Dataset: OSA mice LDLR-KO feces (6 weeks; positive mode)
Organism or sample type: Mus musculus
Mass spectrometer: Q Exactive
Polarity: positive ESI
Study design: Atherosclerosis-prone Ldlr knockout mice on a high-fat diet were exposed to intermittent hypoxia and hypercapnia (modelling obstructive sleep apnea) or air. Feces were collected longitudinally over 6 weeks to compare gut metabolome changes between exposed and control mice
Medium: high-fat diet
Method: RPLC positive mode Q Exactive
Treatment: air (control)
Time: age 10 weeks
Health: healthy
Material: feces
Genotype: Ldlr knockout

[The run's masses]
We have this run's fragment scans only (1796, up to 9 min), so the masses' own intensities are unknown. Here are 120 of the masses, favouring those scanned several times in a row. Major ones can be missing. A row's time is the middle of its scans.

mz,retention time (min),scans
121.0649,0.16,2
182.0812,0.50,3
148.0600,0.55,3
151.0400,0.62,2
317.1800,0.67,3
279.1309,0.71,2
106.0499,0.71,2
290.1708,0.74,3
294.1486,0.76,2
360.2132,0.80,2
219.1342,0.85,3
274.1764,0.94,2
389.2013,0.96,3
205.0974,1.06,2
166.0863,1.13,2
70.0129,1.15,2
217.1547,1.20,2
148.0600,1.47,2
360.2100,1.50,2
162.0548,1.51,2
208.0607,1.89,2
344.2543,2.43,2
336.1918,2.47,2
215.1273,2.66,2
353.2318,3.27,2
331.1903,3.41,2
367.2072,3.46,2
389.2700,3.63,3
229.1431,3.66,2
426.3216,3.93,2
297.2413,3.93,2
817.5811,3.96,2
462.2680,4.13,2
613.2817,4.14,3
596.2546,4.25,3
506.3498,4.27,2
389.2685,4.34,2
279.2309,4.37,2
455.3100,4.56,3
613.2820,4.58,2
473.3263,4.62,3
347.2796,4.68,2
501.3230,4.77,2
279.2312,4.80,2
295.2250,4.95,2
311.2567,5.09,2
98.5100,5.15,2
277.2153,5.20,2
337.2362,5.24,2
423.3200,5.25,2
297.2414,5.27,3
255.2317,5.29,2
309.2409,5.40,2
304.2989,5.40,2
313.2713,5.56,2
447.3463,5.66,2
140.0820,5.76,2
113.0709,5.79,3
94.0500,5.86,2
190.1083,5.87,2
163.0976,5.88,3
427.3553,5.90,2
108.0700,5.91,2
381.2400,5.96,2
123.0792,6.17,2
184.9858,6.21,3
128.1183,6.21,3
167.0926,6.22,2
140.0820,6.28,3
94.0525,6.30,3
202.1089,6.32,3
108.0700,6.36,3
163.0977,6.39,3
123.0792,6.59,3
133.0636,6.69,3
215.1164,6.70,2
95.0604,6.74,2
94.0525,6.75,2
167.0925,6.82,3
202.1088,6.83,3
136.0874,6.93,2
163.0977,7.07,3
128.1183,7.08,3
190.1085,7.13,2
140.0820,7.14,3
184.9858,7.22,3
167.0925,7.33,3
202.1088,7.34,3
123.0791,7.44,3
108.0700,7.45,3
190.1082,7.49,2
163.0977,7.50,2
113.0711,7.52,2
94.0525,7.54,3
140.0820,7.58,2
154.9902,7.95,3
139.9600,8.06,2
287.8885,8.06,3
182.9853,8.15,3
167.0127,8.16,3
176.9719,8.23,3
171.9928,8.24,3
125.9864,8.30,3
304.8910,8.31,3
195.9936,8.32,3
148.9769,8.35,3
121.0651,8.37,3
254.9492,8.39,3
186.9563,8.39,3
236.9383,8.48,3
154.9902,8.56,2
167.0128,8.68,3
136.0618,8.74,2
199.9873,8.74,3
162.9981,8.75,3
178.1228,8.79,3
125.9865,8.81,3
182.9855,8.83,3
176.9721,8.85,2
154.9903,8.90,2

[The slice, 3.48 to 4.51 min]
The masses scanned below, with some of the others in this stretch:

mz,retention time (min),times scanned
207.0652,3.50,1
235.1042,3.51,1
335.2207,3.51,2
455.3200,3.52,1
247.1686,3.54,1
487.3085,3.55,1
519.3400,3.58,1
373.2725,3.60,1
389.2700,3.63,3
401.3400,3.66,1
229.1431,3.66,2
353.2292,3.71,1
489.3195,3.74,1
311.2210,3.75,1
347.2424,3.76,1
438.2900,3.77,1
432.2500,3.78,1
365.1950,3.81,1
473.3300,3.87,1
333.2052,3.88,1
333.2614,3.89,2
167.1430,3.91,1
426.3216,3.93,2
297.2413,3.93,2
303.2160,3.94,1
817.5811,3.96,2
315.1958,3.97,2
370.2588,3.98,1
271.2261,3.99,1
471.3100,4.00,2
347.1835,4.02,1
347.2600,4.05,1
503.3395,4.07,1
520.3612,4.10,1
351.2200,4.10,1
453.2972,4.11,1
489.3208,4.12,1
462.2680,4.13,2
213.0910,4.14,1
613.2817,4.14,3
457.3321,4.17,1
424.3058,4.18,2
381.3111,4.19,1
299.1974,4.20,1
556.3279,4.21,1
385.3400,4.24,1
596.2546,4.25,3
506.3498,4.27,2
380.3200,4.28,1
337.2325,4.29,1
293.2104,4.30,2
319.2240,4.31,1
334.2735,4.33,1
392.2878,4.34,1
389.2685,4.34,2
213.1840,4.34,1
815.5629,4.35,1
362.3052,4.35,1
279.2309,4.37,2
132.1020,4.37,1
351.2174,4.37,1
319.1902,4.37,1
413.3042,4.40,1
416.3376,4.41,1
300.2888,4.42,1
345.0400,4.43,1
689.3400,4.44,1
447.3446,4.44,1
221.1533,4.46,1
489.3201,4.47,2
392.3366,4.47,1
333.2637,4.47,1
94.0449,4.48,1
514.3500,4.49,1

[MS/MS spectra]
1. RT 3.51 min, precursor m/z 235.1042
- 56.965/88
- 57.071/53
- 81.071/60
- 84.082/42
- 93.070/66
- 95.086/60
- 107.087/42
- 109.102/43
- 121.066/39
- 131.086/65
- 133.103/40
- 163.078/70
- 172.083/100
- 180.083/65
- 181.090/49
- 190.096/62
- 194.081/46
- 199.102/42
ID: By mass alone: 95.086 C7H11+, 93.070 C7H9+, 84.082 C5H10N+, 81.071 C6H9+. Often a marker: 84.082 (lysine or pipecolate immonium); isomers are possible. No formula scored well. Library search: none.

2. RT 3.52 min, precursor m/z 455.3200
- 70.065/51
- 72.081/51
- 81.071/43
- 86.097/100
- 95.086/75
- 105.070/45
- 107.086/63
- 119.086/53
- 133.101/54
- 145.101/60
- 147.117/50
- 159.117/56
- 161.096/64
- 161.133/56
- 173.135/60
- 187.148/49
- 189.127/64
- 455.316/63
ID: By mass alone: 161.133 C12H17+, 159.117 C12H15+, 147.117 C11H15+, 145.101 C11H13+, 133.101 C10H13+, 119.086 C9H11+, 107.086 C8H11+, 105.070 C8H9+, 95.086 C7H11+, 86.097 C5H12N+, 81.071 C6H9+, 72.081 C4H10N+, 70.065 C4H8N+. Often a marker: 86.097 (leucine or isoleucine immonium), 70.065 (proline immonium); isomers are possible. No formula scored well. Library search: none.

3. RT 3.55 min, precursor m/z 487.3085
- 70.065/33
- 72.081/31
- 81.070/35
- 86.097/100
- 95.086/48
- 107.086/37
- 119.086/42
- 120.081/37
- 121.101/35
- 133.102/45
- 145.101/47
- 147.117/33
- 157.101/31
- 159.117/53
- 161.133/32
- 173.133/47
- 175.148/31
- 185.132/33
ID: By mass alone: 173.133 C13H17+, 161.133 C12H17+, 159.117 C12H15+, 157.101 C12H13+, 147.117 C11H15+, 145.101 C11H13+, 133.102 C10H13+, 121.101 C9H13+, 120.081 C8H10N+, 119.086 C9H11+, 107.086 C8H11+, 95.086 C7H11+, 86.097 C5H12N+, 81.070 C6H9+, 72.081 C4H10N+, 70.065 C4H8N+. Often a marker: 120.081 (phenylalanine immonium), 86.097 (leucine or isoleucine immonium), 70.065 (proline immonium); isomers are possible. No formula scored well. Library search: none.

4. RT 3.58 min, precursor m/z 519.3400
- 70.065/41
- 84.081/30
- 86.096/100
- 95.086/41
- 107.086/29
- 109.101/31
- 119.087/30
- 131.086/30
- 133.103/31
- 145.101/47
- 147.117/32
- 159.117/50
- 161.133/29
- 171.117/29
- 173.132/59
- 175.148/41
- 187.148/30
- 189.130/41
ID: By mass alone: 173.132 C13H17+, 171.117 C13H15+, 161.133 C12H17+, 159.117 C12H15+, 147.117 C11H15+, 145.101 C11H13+, 131.086 C10H11+, 109.101 C8H13+, 107.086 C8H11+, 95.086 C7H11+, 86.096 C5H12N+, 84.081 C5H10N+, 70.065 C4H8N+. Often a marker: 84.081 (lysine or pipecolate immonium), 70.065 (proline immonium); isomers are possible. No formula scored well. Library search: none.

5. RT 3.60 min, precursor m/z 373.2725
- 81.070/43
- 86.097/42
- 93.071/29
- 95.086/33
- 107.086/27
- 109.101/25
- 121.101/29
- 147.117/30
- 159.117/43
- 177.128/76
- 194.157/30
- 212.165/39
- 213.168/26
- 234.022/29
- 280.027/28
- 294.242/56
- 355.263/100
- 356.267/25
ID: Precursor loses H2O to 355.263. By mass alone: 159.117 C12H15+, 147.117 C11H15+, 121.101 C9H13+, 109.101 C8H13+, 107.086 C8H11+, 95.086 C7H11+, 93.071 C7H9+, 86.097 C5H12N+, 81.070 C6H9+. Often a marker: 86.097 (leucine or isoleucine immonium); isomers are possible. No formula scored well. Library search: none.

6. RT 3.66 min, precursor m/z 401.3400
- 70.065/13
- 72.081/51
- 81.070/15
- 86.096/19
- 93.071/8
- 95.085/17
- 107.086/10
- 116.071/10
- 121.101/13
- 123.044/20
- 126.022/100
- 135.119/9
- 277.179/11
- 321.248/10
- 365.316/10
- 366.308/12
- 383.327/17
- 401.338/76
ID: By mass alone: 121.101 C9H13+, 116.071 C5H10NO2+, 107.086 C8H11+, 95.085 C7H11+, 93.071 C7H9+, 86.096 C5H12N+, 81.070 C6H9+, 72.081 C4H10N+, 70.065 C4H8N+. Often a marker: 86.096 (leucine or isoleucine immonium); isomers are possible. No formula scored well. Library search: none.

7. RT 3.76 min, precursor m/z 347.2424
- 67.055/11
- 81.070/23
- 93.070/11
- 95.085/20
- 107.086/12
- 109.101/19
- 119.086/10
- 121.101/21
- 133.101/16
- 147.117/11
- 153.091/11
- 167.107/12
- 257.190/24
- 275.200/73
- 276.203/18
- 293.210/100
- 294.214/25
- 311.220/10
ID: Ion C18H35O6+, likely [M+H]+ of C18H34O6; structure open. Class: Fatty Acyls.
Fragment ions: 311.220 C18H31O4+ loss of 2 H2O | 293.210 C18H29O3+ loss of 3 H2O | 275.200 C18H27O2+ | 257.190 C18H25O+ | 167.107 C10H15O2+ | 153.091 C9H13O2+ | 147.117 C11H15+ | 133.101 C10H13+ | 121.101 C9H13+ | 119.086 C9H11+ | 109.101 C8H13+ | 107.086 C8H11+ | 95.085 C7H11+ | 93.070 C7H9+ | 81.070 C6H9+ | 67.055 C5H7+

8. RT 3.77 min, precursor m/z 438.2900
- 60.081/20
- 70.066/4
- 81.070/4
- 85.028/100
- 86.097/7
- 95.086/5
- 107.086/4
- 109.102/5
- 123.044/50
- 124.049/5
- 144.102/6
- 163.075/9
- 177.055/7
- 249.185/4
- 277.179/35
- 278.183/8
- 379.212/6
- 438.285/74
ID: By mass alone: 109.102 C8H13+, 95.086 C7H11+, 86.097 C5H12N+, 85.028 C4H5O2+, 60.081 C3H10N+. Often a marker: 85.028 (the acylcarnitine marker); isomers are possible. No formula scored well. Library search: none.

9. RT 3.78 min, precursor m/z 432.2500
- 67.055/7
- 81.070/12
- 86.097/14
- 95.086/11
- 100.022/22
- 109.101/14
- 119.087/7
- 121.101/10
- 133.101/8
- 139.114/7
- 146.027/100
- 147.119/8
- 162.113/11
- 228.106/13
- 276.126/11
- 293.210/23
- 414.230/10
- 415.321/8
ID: By mass alone: 133.101 C10H13+, 121.101 C9H13+, 109.101 C8H13+, 95.086 C7H11+, 86.097 C5H12N+, 81.070 C6H9+, 67.055 C5H7+. No formula scored well. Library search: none.

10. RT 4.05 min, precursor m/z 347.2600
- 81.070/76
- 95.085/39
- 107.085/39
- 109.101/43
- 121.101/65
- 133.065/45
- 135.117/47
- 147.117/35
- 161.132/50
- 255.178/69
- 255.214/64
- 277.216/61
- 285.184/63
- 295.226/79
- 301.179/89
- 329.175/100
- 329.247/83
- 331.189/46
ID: Tentative composition C22H35O3+.
Fragment ions: 329.247 C22H33O2+ loss of H2O | 295.226 C18H31O3+ loss of C4H4 | 285.184 C19H25O2+ | 277.216 C18H29O2+ loss of C4H6O | 161.132 C12H17+ | 147.117 C11H15+ | 135.117 C10H15+ | 133.065 C9H9O+ | 121.101 C9H13+ | 109.101 C8H13+ | 107.085 C8H11+ | 95.085 C7H11+ | 81.070 C6H9+

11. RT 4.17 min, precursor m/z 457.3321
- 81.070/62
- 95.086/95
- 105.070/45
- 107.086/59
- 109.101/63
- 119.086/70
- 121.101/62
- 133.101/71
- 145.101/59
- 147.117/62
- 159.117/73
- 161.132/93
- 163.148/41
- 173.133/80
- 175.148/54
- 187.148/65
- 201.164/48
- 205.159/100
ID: By mass alone: 173.133 C13H17+, 163.148 C12H19+, 161.132 C12H17+, 159.117 C12H15+, 147.117 C11H15+, 145.101 C11H13+, 133.101 C10H13+, 121.101 C9H13+, 119.086 C9H11+, 109.101 C8H13+, 107.086 C8H11+, 105.070 C8H9+, 95.086 C7H11+, 81.070 C6H9+. No formula scored well. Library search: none.

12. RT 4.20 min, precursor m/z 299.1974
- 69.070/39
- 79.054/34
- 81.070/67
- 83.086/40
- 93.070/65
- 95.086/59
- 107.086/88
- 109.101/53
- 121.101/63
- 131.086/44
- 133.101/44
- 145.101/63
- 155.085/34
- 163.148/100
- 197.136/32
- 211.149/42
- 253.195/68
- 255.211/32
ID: By mass alone: 163.148 C12H19+, 145.101 C11H13+, 133.101 C10H13+, 131.086 C10H11+, 121.101 C9H13+, 109.101 C8H13+, 107.086 C8H11+, 95.086 C7H11+, 93.070 C7H9+, 83.086 C6H11+, 81.070 C6H9+, 79.054 C6H7+, 69.070 C5H9+. No formula scored well. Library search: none.

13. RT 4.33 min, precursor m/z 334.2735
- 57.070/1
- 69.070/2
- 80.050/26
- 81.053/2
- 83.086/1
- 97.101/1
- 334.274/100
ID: [M]+ of C21H36NO2; probably 16-pyridin-1-ium-1-ylhexadecanoic acid, O=C(O)CCCCCCCCCCCCCCC[n+]1ccccc1 or a near isomer.
Fragment ions: 334.274 C21H36NO2+ precursor | 97.101 C7H13+ | 83.086 C6H11+ | 80.050 C5H6N+ | 69.070 C5H9+ | 57.070 C4H9+

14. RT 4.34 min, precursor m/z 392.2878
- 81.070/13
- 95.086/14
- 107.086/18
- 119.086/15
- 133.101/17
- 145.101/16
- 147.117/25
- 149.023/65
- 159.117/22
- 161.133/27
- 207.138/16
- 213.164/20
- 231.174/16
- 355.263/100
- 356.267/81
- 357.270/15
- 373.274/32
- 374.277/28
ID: Tentative composition C24H39O4+. Class: Steroids and steroid derivatives. What was isolated is the M+1 isotope of that ion.

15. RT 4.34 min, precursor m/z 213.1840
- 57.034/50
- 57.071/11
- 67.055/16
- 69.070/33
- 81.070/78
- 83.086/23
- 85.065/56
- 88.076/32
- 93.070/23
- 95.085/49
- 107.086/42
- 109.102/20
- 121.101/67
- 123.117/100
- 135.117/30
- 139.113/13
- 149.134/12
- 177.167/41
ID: Ion C13H25O2+, likely [M+H]+ of C13H24O2; structure open.
Fragment ions: 149.134 C11H17+ | 135.117 C10H15+ | 123.117 C9H15+ loss of C4H10O2 | 109.102 C8H13+ | 107.086 C8H11+ | 95.085 C7H11+ | 93.070 C7H9+ | 85.065 C5H9O+ | 83.086 C6H11+ | 81.070 C6H9+ | 69.070 C5H9+ | 67.055 C5H7+ | 57.071 C4H9+ | 57.034 C3H5O+

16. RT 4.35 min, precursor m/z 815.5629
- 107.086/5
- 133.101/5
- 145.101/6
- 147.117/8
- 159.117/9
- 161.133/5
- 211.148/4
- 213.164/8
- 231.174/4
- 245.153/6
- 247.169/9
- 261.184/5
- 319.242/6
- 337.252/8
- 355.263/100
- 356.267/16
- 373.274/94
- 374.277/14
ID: By mass alone: 161.133 C12H17+, 159.117 C12H15+, 147.117 C11H15+, 145.101 C11H13+, 107.086 C8H11+. No formula scored well. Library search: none.

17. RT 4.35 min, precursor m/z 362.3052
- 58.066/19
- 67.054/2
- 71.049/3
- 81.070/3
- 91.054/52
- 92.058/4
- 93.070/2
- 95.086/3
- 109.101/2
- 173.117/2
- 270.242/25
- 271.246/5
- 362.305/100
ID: [M]+ of C23H40NO2; probably C[N+](C)(CCCCCCCCCCCCCC(=O)O)Cc1ccccc1 or a near isomer. Class: Benzene and substituted derivatives.
Fragment ions: 362.305 C23H40NO2+ precursor | 270.242 C16H32NO2+ loss of C7H8 | 109.101 C8H13+ | 95.086 C7H11+ | 93.070 C7H9+ | 91.054 C7H7+ | 81.070 C6H9+ | 71.049 C4H7O+ | 67.054 C5H7+ | 58.066 C3H8N+

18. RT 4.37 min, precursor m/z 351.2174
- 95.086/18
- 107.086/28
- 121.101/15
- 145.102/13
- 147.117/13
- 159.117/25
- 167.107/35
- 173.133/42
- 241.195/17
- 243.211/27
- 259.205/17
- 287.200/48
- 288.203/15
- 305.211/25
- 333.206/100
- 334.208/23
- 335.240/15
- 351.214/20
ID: Ion C20H31O5+, likely [M+H]+ of C20H30O5; structure open. This scan alone may not settle the call.
Fragment ions: 351.214 C20H31O5+ precursor | 333.206 C20H29O4+ loss of H2O | 305.211 C19H29O3+ loss of CH2O2 | 287.200 C19H27O2+ loss of CH2O2 + H2O | 259.205 C18H27O+ loss of C2H4O4 | 243.211 C18H27+ | 241.195 C18H25+ | 173.133 C13H17+ | 167.107 C10H15O2+ | 159.117 C12H15+ | 147.117 C11H15+ | 145.102 C11H13+ | 121.101 C9H13+ | 107.086 C8H11+ | 95.086 C7H11+

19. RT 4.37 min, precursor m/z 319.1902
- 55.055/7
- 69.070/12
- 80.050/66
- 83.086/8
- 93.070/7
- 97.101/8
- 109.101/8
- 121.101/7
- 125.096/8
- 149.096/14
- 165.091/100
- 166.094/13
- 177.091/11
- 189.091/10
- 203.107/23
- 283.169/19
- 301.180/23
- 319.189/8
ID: Ion C19H27O4+, likely [M+H]+ of C19H26O4; structure open.
Fragment ions: 319.189 C19H27O4+ precursor | 301.180 C19H25O3+ loss of H2O | 283.169 C19H23O2+ loss of 2 H2O | 203.107 C13H15O2+ | 189.091 C12H13O2+ | 177.091 C11H13O2+ | 165.091 C10H13O2+ | 149.096 C10H13O+ | 125.096 C8H13O+ | 121.101 C9H13+ | 109.101 C8H13+ | 97.101 C7H13+ | 93.070 C7H9+ | 83.086 C6H11+ | 69.070 C5H9+ | 55.055 C4H7+
Candidates for C19H26O4 [M+H]+, with the chance of each: Cc1c(C)c2c(c(C)c1O)C=CC(C)(CCCC(C)C(=O)O)O2 (in silico) 12% | other 88%

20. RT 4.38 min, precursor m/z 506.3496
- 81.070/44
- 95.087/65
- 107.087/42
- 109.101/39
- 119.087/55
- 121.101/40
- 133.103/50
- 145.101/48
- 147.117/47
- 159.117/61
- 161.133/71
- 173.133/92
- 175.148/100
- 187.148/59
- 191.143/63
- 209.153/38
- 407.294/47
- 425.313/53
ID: Tentative composition C29H48NO6+. This scan alone may not settle the call.
Fragment ions: 407.294 C28H39O2+ | 209.153 C13H21O2+ | 191.143 C13H19O+ | 187.148 C14H19+ | 175.148 C13H19+ | 173.133 C13H17+ | 161.133 C12H17+ | 159.117 C12H15+ | 147.117 C11H15+ | 145.101 C11H13+ | 121.101 C9H13+ | 109.101 C8H13+ | 107.087 C8H11+ | 95.087 C7H11+ | 81.070 C6H9+

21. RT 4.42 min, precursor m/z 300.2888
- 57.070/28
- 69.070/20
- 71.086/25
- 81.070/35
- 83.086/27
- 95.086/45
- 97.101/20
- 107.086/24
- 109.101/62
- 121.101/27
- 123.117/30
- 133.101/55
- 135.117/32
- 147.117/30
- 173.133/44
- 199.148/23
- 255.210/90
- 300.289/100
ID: Composition C18H38NO2+; not identified further. This scan alone may not settle the call.
Fragment ions: 300.289 C18H38NO2+ precursor | 147.117 C11H15+ | 135.117 C10H15+ | 133.101 C10H13+ | 123.117 C9H15+ | 121.101 C9H13+ | 109.101 C8H13+ | 107.086 C8H11+ | 97.101 C7H13+ | 95.086 C7H11+ | 83.086 C6H11+ | 81.070 C6H9+ | 71.086 C5H11+ | 69.070 C5H9+ | 57.070 C4H9+

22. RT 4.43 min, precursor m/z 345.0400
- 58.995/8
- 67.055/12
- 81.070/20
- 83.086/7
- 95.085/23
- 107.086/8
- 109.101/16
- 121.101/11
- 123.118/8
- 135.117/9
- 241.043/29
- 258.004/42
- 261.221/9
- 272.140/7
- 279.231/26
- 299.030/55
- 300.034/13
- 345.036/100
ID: By mass alone: 135.117 C10H15+, 121.101 C9H13+, 109.101 C8H13+, 107.086 C8H11+, 95.085 C7H11+, 83.086 C6H11+, 81.070 C6H9+, 67.055 C5H7+. No formula scored well. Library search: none.

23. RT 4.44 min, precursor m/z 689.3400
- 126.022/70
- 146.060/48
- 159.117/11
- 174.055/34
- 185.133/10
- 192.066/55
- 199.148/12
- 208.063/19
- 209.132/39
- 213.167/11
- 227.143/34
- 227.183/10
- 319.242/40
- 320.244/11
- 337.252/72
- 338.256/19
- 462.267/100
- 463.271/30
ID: By mass alone: 159.117 C12H15+. No formula scored well. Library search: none.

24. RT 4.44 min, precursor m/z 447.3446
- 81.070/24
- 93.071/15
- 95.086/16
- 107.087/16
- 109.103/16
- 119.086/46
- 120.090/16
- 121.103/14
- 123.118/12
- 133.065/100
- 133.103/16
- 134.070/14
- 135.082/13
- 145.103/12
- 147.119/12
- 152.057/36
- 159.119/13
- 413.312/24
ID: By mass alone: 119.086 C9H11+, 109.103 C8H13+, 107.087 C8H11+, 95.086 C7H11+, 93.071 C7H9+, 81.070 C6H9+. No formula scored well. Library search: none.

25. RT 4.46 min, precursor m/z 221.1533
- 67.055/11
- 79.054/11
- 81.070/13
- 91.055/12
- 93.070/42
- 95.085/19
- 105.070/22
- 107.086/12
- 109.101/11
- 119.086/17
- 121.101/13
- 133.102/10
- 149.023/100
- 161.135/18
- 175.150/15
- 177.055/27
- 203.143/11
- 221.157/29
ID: Composition C14H21O2+; not identified further.
Fragment ions: 203.143 C14H19O+ loss of H2O | 133.102 C10H13+ loss of C4H8O2 | 121.101 C9H13+ | 119.086 C9H11+ | 109.101 C8H13+ | 107.086 C8H11+ | 105.070 C8H9+ | 95.085 C7H11+ | 93.070 C7H9+ | 91.055 C7H7+ | 81.070 C6H9+ | 79.054 C6H7+ | 67.055 C5H7+

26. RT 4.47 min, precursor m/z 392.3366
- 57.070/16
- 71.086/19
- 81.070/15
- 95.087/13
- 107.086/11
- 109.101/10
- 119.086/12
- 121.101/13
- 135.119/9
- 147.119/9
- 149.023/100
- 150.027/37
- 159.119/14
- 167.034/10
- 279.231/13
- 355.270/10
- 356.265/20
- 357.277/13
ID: By mass alone: 121.101 C9H13+, 119.086 C9H11+, 109.101 C8H13+, 107.086 C8H11+, 95.087 C7H11+, 81.070 C6H9+, 71.086 C5H11+, 57.070 C4H9+. No formula scored well. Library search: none.

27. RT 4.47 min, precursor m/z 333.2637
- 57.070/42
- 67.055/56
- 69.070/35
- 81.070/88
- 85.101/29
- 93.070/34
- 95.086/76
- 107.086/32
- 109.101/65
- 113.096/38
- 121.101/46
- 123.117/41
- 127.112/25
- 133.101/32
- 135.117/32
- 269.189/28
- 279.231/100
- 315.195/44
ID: Precursor loses 3 H2O to 279.231. By mass alone: 135.117 C10H15+, 133.101 C10H13+, 123.117 C9H15+, 121.101 C9H13+, 109.101 C8H13+, 107.086 C8H11+, 95.086 C7H11+, 93.070 C7H9+, 85.101 C6H13+, 81.070 C6H9+, 69.070 C5H9+, 67.055 C5H7+, 57.070 C4H9+. No formula scored well. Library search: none.

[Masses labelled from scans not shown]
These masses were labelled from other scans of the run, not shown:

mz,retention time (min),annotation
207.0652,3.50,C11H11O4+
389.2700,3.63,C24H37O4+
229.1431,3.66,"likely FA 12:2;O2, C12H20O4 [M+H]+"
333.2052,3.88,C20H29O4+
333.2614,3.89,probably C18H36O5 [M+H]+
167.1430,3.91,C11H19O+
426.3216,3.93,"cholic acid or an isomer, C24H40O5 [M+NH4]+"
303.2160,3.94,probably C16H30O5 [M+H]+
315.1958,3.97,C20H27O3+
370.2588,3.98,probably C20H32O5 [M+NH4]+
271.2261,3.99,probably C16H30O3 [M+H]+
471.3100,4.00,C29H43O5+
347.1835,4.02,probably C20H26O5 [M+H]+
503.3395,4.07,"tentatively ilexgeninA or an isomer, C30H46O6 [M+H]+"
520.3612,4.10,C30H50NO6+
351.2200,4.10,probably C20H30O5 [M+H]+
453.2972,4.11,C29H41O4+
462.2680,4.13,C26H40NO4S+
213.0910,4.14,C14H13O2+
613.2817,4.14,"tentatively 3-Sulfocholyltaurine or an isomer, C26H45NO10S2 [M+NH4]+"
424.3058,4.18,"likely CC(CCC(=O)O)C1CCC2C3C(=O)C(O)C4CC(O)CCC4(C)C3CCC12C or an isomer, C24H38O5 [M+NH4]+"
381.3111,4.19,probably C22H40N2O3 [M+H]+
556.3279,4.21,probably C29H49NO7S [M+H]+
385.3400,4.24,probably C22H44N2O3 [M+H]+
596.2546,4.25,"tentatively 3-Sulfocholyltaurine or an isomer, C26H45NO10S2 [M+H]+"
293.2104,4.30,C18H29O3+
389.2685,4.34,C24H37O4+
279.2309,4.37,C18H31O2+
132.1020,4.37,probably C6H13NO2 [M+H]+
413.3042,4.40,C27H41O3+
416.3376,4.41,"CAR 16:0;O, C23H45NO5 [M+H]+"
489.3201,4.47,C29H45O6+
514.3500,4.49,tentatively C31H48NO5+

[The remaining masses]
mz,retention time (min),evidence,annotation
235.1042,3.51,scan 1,unknown
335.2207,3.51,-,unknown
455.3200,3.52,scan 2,unknown
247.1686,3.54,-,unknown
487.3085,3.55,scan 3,unknown
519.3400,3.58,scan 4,unknown
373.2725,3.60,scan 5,unknown
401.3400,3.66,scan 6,unknown
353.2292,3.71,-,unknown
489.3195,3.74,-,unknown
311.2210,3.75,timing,probably [M+H-2H2O]+ of the molecule that gives 347.2424 (C18H34O6)
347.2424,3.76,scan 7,probably C18H34O6 [M+H]+
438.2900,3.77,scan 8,unknown
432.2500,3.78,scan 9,unknown
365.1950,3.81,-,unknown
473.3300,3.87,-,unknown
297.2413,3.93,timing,probably [M+H-2H2O]+ of the molecule that gives 333.2614 (C18H36O5)
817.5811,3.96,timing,probably [2M+H]+ of the molecule that gives 426.3216 (cholic acid or an isomer)
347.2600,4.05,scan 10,tentatively C22H35O3+
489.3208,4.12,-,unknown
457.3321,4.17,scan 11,unknown
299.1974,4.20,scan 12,unknown
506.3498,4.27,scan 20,tentatively C29H48NO6+
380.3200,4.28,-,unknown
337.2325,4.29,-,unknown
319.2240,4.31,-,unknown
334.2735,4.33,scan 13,"likely 16-pyridin-1-ium-1-ylhexadecanoic acid or an isomer, C21H36NO2 [M]+"
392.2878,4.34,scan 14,perhaps an isotope peak of C24H39O4+
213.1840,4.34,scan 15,probably C13H24O2 [M+H]+
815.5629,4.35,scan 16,unknown
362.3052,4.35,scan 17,"likely C[N+](C)(CCCCCCCCCCCCCC(=O)O)Cc1ccccc1 or an isomer, C23H40NO2 [M]+"
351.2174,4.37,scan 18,probably C20H30O5 [M+H]+
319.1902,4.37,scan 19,probably C19H26O4 [M+H]+
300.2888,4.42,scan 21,probably C18H38NO2+
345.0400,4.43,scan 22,unknown
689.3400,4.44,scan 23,unknown
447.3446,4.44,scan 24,unknown
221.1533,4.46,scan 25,C14H21O2+
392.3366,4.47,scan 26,unknown
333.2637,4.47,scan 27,unknown
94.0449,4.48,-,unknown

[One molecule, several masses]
- At 3.76 min, 2 masses probably come from one molecule, C18H34O6: 347.2424 [M+H]+ and 311.2210 [M+H-2H2O]+.
- At 3.89 min, 2 masses probably come from one molecule, C18H36O5: 333.2614 [M+H]+ and 297.2413 [M+H-2H2O]+.
- At 3.93 min, 2 masses probably come from one molecule, cholic acid or an isomer (C24H40O5): 426.3216 [M+NH4]+ and 817.5811 [2M+H]+.